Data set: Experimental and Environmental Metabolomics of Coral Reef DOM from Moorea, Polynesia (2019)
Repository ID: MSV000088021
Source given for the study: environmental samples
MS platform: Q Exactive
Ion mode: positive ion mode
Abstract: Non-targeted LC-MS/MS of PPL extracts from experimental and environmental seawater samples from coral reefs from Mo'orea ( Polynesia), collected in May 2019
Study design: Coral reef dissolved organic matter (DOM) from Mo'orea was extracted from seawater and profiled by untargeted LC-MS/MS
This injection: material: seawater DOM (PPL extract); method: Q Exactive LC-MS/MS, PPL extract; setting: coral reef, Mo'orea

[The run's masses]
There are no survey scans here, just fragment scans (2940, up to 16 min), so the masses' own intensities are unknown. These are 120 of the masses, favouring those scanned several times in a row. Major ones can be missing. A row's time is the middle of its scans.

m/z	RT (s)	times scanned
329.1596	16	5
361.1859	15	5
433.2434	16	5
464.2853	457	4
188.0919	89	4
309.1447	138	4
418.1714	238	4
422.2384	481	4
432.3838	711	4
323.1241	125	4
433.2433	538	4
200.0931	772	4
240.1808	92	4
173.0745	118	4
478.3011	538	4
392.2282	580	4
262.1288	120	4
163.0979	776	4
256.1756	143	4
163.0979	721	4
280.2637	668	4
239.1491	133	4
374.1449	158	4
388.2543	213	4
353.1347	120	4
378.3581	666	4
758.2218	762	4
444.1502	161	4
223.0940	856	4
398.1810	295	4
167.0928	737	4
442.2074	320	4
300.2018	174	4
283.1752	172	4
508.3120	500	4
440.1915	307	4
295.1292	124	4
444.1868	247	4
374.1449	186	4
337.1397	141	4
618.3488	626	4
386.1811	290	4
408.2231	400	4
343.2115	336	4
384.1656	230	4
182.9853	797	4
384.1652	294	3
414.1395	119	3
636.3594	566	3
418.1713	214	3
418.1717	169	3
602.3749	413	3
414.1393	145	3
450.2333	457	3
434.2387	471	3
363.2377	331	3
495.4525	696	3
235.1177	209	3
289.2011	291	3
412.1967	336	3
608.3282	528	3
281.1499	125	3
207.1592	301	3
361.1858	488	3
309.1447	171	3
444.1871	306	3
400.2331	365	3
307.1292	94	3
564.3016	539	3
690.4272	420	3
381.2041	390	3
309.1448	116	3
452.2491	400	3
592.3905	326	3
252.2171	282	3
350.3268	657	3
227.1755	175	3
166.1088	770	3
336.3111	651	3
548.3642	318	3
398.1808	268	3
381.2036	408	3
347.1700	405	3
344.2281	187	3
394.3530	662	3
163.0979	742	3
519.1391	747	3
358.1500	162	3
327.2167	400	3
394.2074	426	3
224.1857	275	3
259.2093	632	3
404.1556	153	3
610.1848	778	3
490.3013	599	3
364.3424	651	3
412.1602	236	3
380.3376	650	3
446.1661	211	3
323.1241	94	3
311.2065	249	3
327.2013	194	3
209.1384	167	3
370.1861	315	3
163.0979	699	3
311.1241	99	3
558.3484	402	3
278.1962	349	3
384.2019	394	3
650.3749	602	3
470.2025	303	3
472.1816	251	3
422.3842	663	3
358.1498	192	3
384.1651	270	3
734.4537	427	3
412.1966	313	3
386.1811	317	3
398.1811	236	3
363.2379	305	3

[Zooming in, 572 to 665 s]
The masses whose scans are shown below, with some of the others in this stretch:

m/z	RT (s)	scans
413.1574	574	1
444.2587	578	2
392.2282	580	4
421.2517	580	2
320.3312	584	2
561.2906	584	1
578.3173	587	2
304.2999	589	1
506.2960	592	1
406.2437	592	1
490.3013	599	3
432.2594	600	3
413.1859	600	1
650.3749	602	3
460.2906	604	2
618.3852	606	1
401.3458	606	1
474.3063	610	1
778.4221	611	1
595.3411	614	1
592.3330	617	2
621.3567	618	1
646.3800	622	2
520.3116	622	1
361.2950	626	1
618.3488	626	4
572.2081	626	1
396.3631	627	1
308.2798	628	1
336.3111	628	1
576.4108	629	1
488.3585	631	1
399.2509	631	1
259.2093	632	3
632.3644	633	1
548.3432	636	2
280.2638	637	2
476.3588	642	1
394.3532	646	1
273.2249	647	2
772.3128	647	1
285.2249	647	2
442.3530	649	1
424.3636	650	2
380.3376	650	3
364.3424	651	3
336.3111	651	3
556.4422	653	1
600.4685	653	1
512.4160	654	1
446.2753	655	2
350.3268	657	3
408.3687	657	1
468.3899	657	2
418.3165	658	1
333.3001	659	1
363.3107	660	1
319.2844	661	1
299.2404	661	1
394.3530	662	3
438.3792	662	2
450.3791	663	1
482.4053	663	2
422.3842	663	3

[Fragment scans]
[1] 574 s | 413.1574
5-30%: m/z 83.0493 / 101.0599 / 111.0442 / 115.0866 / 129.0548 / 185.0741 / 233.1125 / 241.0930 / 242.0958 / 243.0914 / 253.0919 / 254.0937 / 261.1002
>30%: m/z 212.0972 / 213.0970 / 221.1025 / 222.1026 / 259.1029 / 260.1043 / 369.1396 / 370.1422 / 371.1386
C18H30KO8+; most likely C18H30O8 as [M+K]+. No structure assigned. This ion alone may not settle the call.

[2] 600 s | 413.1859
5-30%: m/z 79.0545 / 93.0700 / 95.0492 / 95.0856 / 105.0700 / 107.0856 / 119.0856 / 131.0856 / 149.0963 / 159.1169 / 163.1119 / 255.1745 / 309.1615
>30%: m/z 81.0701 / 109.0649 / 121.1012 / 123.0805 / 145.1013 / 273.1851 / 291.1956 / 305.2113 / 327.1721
Low-mass fragments fit 145.1013 C11H13+, 123.0805 C8H11O+, 121.1012 C9H13+, 109.0649 C7H9O+, 81.0701 C6H9+.

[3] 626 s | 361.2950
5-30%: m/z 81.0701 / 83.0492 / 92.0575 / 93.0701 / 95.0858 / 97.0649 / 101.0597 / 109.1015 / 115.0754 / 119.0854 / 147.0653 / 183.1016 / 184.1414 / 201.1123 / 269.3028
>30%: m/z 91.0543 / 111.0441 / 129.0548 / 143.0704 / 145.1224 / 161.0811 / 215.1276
Formula candidates: C20H41O5+ 0.58. If right, neutral C20H40O5, [M+H]+. Under C20H41O5+: assigned product ions: 145.1224 C8H17O2+, 111.0441 C6H7O2+.

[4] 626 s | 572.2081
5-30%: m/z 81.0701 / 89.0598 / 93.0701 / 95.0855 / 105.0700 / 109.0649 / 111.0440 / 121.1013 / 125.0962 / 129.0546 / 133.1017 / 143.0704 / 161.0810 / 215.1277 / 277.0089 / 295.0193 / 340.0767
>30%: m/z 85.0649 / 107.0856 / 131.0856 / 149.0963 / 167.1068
Low-mass fragments fit 167.1068 C10H15O2+, 149.0963 C10H13O+, 131.0856 C10H11+, 107.0856 C8H11+, 85.0649 C5H9O+. Formula candidates: C20H40NNaO14P+ 0.19; C24H34N3O13+ 0.09.

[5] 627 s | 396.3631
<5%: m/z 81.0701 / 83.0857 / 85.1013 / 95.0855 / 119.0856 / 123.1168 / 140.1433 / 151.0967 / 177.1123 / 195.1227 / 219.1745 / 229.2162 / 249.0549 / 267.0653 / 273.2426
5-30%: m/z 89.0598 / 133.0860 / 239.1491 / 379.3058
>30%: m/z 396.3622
Low-mass fragments fit 133.0860 C6H13O3+, 123.1168 C9H15+, 89.0598 C4H9O2+, 85.1013 C6H13+, 81.0701 C6H9+.

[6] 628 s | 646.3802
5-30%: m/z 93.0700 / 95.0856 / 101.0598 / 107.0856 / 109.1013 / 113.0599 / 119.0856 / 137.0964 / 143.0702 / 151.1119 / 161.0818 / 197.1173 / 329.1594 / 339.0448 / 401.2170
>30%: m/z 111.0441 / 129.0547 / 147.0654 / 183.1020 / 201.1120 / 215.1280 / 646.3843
Fragments: 401.2170 C20H33O8+, 215.1280 C11H19O4+, 201.1120 C10H17O4+, 183.1020 C10H15O3+, 147.0654 C6H11O4+, 111.0441 C6H7O2+. C32H56NO12+; most likely C32H52O12 as [M+NH4]+. No structure assigned.

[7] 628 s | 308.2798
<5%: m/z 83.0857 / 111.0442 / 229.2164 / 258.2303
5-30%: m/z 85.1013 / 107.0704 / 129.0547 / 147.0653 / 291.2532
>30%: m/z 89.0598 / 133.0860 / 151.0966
Neutral losses: NH3 to 291.2532. [M+NH4]+ of C16H34O4; a weak lead is 2-[2-(2-decoxyethoxy)ethoxy]ethanol, CCCCCCCCCCOCCOCCOCCO or something close to it. Class: Organooxygen compounds.

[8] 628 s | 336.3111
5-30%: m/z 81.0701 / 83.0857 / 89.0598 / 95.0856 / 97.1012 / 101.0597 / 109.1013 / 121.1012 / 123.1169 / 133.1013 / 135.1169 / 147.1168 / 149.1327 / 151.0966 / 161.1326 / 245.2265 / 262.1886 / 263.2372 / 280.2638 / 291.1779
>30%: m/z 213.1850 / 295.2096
The ion is C18H42NO4+. A better scan would help confirm this.

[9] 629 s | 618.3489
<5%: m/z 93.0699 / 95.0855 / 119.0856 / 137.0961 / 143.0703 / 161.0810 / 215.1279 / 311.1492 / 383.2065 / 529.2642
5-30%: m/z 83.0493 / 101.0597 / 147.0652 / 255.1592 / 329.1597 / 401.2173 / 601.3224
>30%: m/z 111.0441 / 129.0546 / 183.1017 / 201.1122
Assigned ions: 401.2173 C20H33O8+, 201.1122 C10H17O4+, 183.1017 C10H15O3+, 147.0652 C6H11O4+, 111.0441 C6H7O2+, 101.0597 C5H9O2+. [M+NH4]+ of C30H48O12, probably (AA-BD)3 cyclic, O=C1CCCCC(=O)OCCCCOC(=O)CCCCC(=O)OCCCCOC(=O)CCCCC(=O)OCCCCO1. Class: Carboxylic acids and derivatives.
Chance of each structure for C30H48O12 [M+NH4]+: 81% (AA-BD)3 cyclic, O=C1CCCCC(=O)OCCCCOC(=O)CCCCC(=O)OCCCCOC(=O)CCCCC(=O)OCCCCO1; 19% none of these

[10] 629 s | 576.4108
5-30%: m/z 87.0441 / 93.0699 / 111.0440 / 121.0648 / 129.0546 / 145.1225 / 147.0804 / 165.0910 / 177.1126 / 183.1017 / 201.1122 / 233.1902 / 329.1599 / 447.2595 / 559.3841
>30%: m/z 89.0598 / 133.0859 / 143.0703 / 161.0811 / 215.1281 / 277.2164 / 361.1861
Neutral losses: NH3 to 559.3841. Assigned ions: 361.1861 C17H29O8+, 215.1281 C11H19O4+, 133.0859 C6H13O3+, 89.0598 C4H9O2+. [M+NH4]+ of C30H54O9; a weak lead is CCCCCCCCc1ccc(OCCOCCOCCOCCOCCOCCOCCOCCO)cc1 or something close to it.

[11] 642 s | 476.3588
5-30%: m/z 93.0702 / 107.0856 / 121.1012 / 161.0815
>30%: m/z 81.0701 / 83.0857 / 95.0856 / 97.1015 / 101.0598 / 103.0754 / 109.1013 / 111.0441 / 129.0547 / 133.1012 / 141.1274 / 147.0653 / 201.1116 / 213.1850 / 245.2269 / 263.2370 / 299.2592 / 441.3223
Neutral losses: H2O + NH3 to 441.3223. C25H50NO7+; most likely C25H46O7 as [M+NH4]+. No structure assigned. A better scan would help confirm this.

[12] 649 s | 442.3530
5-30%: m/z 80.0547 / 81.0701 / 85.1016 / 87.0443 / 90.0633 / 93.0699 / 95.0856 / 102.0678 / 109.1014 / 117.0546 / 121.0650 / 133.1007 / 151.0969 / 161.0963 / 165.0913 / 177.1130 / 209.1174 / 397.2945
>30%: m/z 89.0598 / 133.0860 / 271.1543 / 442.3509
Neutral losses: C2H7N to 397.2945. Peaks explained: 397.2945 C23H41O5+, 271.1543 C14H23O5+, 165.0913 C10H13O2+, 121.0650 C8H9O+, 117.0546 C5H9O3+, 85.1016 C6H13+. C25H48NO5+; most likely C25H44O5 as [M+NH4]+. No structure assigned.

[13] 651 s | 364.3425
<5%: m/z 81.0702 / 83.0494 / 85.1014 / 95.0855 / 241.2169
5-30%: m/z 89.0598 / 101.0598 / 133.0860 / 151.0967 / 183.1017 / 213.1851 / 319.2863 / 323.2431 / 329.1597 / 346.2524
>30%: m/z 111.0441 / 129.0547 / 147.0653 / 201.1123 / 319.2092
Assigned product ions: 151.0967 C6H15O4+, 101.0598 C5H9O2+. Ion formula probably C20H46NO4+.

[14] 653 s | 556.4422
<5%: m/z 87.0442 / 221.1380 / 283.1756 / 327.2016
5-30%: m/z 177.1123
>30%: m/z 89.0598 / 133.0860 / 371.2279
Assigned product ions: 371.2279 C16H35O9+, 133.0860 C6H13O3+, 89.0598 C4H9O2+. [M+NH4]+ of C28H58O9; probably Octaethylene glycol monododecyl ether, CCCCCCCCCCCCOCCOCCOCCOCCOCCOCCOCCOCCO or a near isomer. Class: Organooxygen compounds.

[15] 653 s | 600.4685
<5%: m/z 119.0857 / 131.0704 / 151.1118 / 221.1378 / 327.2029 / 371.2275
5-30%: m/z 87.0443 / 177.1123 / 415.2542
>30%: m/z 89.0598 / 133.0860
Fragments: 415.2542 C18H39O10+, 177.1123 C8H17O4+, 133.0860 C6H13O3+, 89.0598 C4H9O2+. [M+NH4]+ of C30H62O10; probably Polidocanol, CCCCCCCCCCCCOCCOCCOCCOCCOCCOCCOCCOCCOCCO or a near isomer. Class: Organooxygen compounds.

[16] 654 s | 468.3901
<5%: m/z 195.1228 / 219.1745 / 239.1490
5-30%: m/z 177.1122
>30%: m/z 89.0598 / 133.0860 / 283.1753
Fragment formulas: 283.1753 C12H27O7+, 239.1490 C10H23O6+. C24H54NO7+; most likely C24H50O7 as [M+NH4]+. No structure assigned. Class: Organooxygen compounds.
Chance of each structure for C24H50O7 [M+NH4]+: 38% Hexaethylene glycol monododecyl ether, CCCCCCCCCCCCOCCOCCOCCOCCOCCOCCO; 5% CCCCCCCCCCC(C)OCCOCCOCCOCCOCCOCCO (in silico); 57% none of these

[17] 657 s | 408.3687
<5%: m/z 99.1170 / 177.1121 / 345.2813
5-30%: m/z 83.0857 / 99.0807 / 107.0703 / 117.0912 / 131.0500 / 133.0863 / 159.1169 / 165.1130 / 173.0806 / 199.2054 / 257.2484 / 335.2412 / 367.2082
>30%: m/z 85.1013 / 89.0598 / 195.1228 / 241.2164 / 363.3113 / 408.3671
Neutral losses: C2H7N to 363.3113. Peaks explained: 363.3113 C20H43O5+, 195.1228 C8H19O5+, 117.0912 C6H13O2+, 107.0703 C4H11O3+, 99.0807 C6H11O+, 85.1013 C6H13+. Ion formula probably C22H50NO5+.

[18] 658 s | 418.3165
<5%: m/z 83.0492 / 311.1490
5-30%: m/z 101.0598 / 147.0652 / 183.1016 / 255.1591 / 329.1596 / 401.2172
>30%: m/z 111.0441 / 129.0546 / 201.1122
C22H44NO6+; most likely C22H40O6 as [M+NH4]+. No structure assigned. A better scan would help confirm this.

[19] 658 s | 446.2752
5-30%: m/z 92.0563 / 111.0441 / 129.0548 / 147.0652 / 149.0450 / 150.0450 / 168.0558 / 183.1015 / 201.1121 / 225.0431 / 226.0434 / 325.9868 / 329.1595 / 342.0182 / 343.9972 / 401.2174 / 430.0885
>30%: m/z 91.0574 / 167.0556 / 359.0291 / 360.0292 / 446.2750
Neutral losses: C2H7N to 401.2174. Ion formula probably C22H40NO8+. A better scan would help confirm this. Some main peaks are unassigned, so the spectrum may be mixed.

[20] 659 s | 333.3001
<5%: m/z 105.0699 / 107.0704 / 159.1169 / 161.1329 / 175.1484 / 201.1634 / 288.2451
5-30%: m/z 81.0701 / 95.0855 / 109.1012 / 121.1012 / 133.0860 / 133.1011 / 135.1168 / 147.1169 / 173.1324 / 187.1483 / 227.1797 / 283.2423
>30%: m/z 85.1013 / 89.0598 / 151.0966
Assigned ions: 151.0966 C6H15O4+, 147.1169 C11H15+, 95.0855 C7H11+, 85.1013 C6H13+. [M+H]+ of C19H40O4; a weak lead is 2-[2-(2-tridecoxyethoxy)ethoxy]ethanol, CCCCCCCCCCCCCOCCOCCOCCO or something close to it. Class: Organooxygen compounds.
Chance of each structure for C19H40O4 [M+H]+: 18% 2-[2-(2-tridecoxyethoxy)ethoxy]ethanol, CCCCCCCCCCCCCOCCOCCOCCO; 82% none of these

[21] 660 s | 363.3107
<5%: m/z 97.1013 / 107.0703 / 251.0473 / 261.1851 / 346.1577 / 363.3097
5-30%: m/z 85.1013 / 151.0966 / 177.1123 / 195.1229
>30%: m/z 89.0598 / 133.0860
Assigned ions: 195.1229 C8H19O5+, 85.1013 C6H13+. [M+H]+ of C20H42O5; a weak lead is 3,6,9,12-Tetraoxatetracosan-1-ol, CCCCCCCCCCCCOCCOCCOCCOCCO or something close to it. Class: Organooxygen compounds.
Chance of each structure for C20H42O5 [M+H]+: 30% 3,6,9,12-Tetraoxatetracosan-1-ol, CCCCCCCCCCCCOCCOCCOCCOCCO; 3% 2-[2-[2-[2-(3-methylundecoxy)ethoxy]ethoxy]ethoxy]ethanol, CCCCCCCCC(C)CCOCCOCCOCCOCCO; 67% none of these

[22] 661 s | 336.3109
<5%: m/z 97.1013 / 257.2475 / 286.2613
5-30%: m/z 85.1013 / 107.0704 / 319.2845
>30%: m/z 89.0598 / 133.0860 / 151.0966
Neutral losses: NH3 to 319.2845. Assigned ions: 319.2845 C18H39O4+, 151.0966 C6H15O4+, 85.1013 C6H13+. [M+NH4]+ of C18H38O4; probably Triethylene Glycol Monododecyl Ether, CCCCCCCCCCCCOCCOCCOCCO or a near isomer. Class: Organooxygen compounds.

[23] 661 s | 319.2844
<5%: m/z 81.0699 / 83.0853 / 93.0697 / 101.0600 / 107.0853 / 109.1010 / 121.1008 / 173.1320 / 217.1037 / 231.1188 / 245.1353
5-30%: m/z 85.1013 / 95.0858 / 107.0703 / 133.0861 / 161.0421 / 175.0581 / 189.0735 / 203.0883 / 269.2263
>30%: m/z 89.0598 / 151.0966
Peaks explained: 151.0966 C6H15O4+, 121.1008 C9H13+, 107.0703 C4H11O3+, 101.0600 C5H9O2+, 95.0858 C7H11+, 85.1013 C6H13+. [M+H]+ of C18H38O4; probably Triethylene Glycol Monododecyl Ether, CCCCCCCCCCCCOCCOCCOCCO or a near isomer. Class: Organooxygen compounds.

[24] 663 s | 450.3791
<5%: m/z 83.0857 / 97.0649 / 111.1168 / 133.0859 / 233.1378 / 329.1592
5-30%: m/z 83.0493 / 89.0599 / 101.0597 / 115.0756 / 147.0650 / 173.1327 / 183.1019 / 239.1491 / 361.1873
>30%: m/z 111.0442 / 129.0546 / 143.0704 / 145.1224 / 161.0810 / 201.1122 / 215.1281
Ion formula probably C24H52NO6+. A better scan would help confirm this.

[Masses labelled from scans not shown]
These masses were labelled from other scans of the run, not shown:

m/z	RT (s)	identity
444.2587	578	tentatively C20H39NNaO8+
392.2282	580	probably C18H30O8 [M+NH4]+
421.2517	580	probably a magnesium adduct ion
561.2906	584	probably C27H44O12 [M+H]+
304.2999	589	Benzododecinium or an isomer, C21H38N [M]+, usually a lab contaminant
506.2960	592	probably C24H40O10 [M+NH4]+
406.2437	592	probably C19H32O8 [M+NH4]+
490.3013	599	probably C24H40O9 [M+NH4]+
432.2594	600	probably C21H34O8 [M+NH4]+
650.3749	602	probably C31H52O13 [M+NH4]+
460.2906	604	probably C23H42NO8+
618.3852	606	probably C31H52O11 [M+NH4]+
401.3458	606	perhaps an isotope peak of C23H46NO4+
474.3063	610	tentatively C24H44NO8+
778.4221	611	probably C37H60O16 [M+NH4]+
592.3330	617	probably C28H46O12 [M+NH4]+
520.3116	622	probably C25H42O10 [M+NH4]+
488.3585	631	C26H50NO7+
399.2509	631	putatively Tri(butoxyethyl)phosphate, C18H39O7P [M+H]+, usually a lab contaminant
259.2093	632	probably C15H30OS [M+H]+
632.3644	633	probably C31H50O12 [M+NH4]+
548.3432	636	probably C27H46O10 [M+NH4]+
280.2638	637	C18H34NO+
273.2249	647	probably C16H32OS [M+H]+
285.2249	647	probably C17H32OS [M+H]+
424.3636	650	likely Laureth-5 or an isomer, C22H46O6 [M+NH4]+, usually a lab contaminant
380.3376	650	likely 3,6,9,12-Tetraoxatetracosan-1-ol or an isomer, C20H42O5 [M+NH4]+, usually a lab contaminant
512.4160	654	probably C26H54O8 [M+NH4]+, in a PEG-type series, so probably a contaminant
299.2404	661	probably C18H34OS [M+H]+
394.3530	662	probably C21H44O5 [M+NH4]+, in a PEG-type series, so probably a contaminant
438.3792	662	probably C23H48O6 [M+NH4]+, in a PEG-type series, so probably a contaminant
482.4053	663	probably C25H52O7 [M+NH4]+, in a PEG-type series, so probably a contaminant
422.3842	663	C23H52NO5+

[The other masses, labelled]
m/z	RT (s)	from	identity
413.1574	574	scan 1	probably C18H30O8 [M+K]+
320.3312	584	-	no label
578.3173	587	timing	probably [M+NH4]+ of the molecule that gives 561.2906 (C27H44O12)
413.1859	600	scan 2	no label
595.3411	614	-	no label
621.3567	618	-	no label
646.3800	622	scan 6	probably C32H52O12 [M+NH4]+
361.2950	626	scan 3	no label
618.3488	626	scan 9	likely (AA-BD)3 cyclic, C30H48O12 [M+NH4]+, usually a lab contaminant
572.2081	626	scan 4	no label
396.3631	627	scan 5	no label
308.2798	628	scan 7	tentatively 2-[2-(2-decoxyethoxy)ethoxy]ethanol or an isomer, C16H34O4 [M+NH4]+, usually a lab contaminant
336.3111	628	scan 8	probably C18H42NO4+, in a PEG-type series, so probably a contaminant
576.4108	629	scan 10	tentatively CCCCCCCCc1ccc(OCCOCCOCCOCCOCCOCCOCCOCCO)cc1 or an isomer, C30H54O9 [M+NH4]+, usually a lab contaminant
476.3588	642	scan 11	probably C25H46O7 [M+NH4]+
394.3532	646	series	probably a PEG-type polymer or detergent, one of a series with steps of C2H4O
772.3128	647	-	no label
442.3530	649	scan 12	probably C25H44O5 [M+NH4]+
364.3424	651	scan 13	tentatively C20H46NO4+, in a PEG-type series, so probably a contaminant
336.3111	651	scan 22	likely Triethylene Glycol Monododecyl Ether or an isomer, C18H38O4 [M+NH4]+, usually a lab contaminant
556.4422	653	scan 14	likely Octaethylene glycol monododecyl ether or an isomer, C28H58O9 [M+NH4]+, usually a lab contaminant
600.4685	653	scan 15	likely Polidocanol or an isomer, C30H62O10 [M+NH4]+, usually a lab contaminant
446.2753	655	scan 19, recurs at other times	tentatively C22H40NO8+ (the spectrum may be mixed) (perhaps background, or a peak's tail)
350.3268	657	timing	probably [M+NH4]+ of the molecule that gives 333.3001 (tentatively 2-[2-(2-tridecoxyethoxy)ethoxy]ethanol or an isomer), usually a lab contaminant
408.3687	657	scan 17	tentatively C22H50NO5+, in a PEG-type series, so probably a contaminant
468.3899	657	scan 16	probably C24H50O7 [M+NH4]+, in a PEG-type series, so probably a contaminant
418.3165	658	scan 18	probably C22H40O6 [M+NH4]+
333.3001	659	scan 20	tentatively 2-[2-(2-tridecoxyethoxy)ethoxy]ethanol or an isomer, C19H40O4 [M+H]+, usually a lab contaminant
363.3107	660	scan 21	tentatively 3,6,9,12-Tetraoxatetracosan-1-ol or an isomer, C20H42O5 [M+H]+, usually a lab contaminant
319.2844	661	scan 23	likely Triethylene Glycol Monododecyl Ether or an isomer, C18H38O4 [M+H]+, usually a lab contaminant
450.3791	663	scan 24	tentatively C24H52NO6+

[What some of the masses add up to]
- At 584 s, 2 masses probably come from one molecule, C27H44O12: 561.2906 [M+H]+ and 578.3173 [M+NH4]+.
- At 659 s, 2 masses probably come from one molecule, tentatively 2-[2-(2-tridecoxyethoxy)ethoxy]ethanol or an isomer (C19H40O4), usually a lab contaminant: 333.3001 [M+H]+ and 350.3268 [M+NH4]+.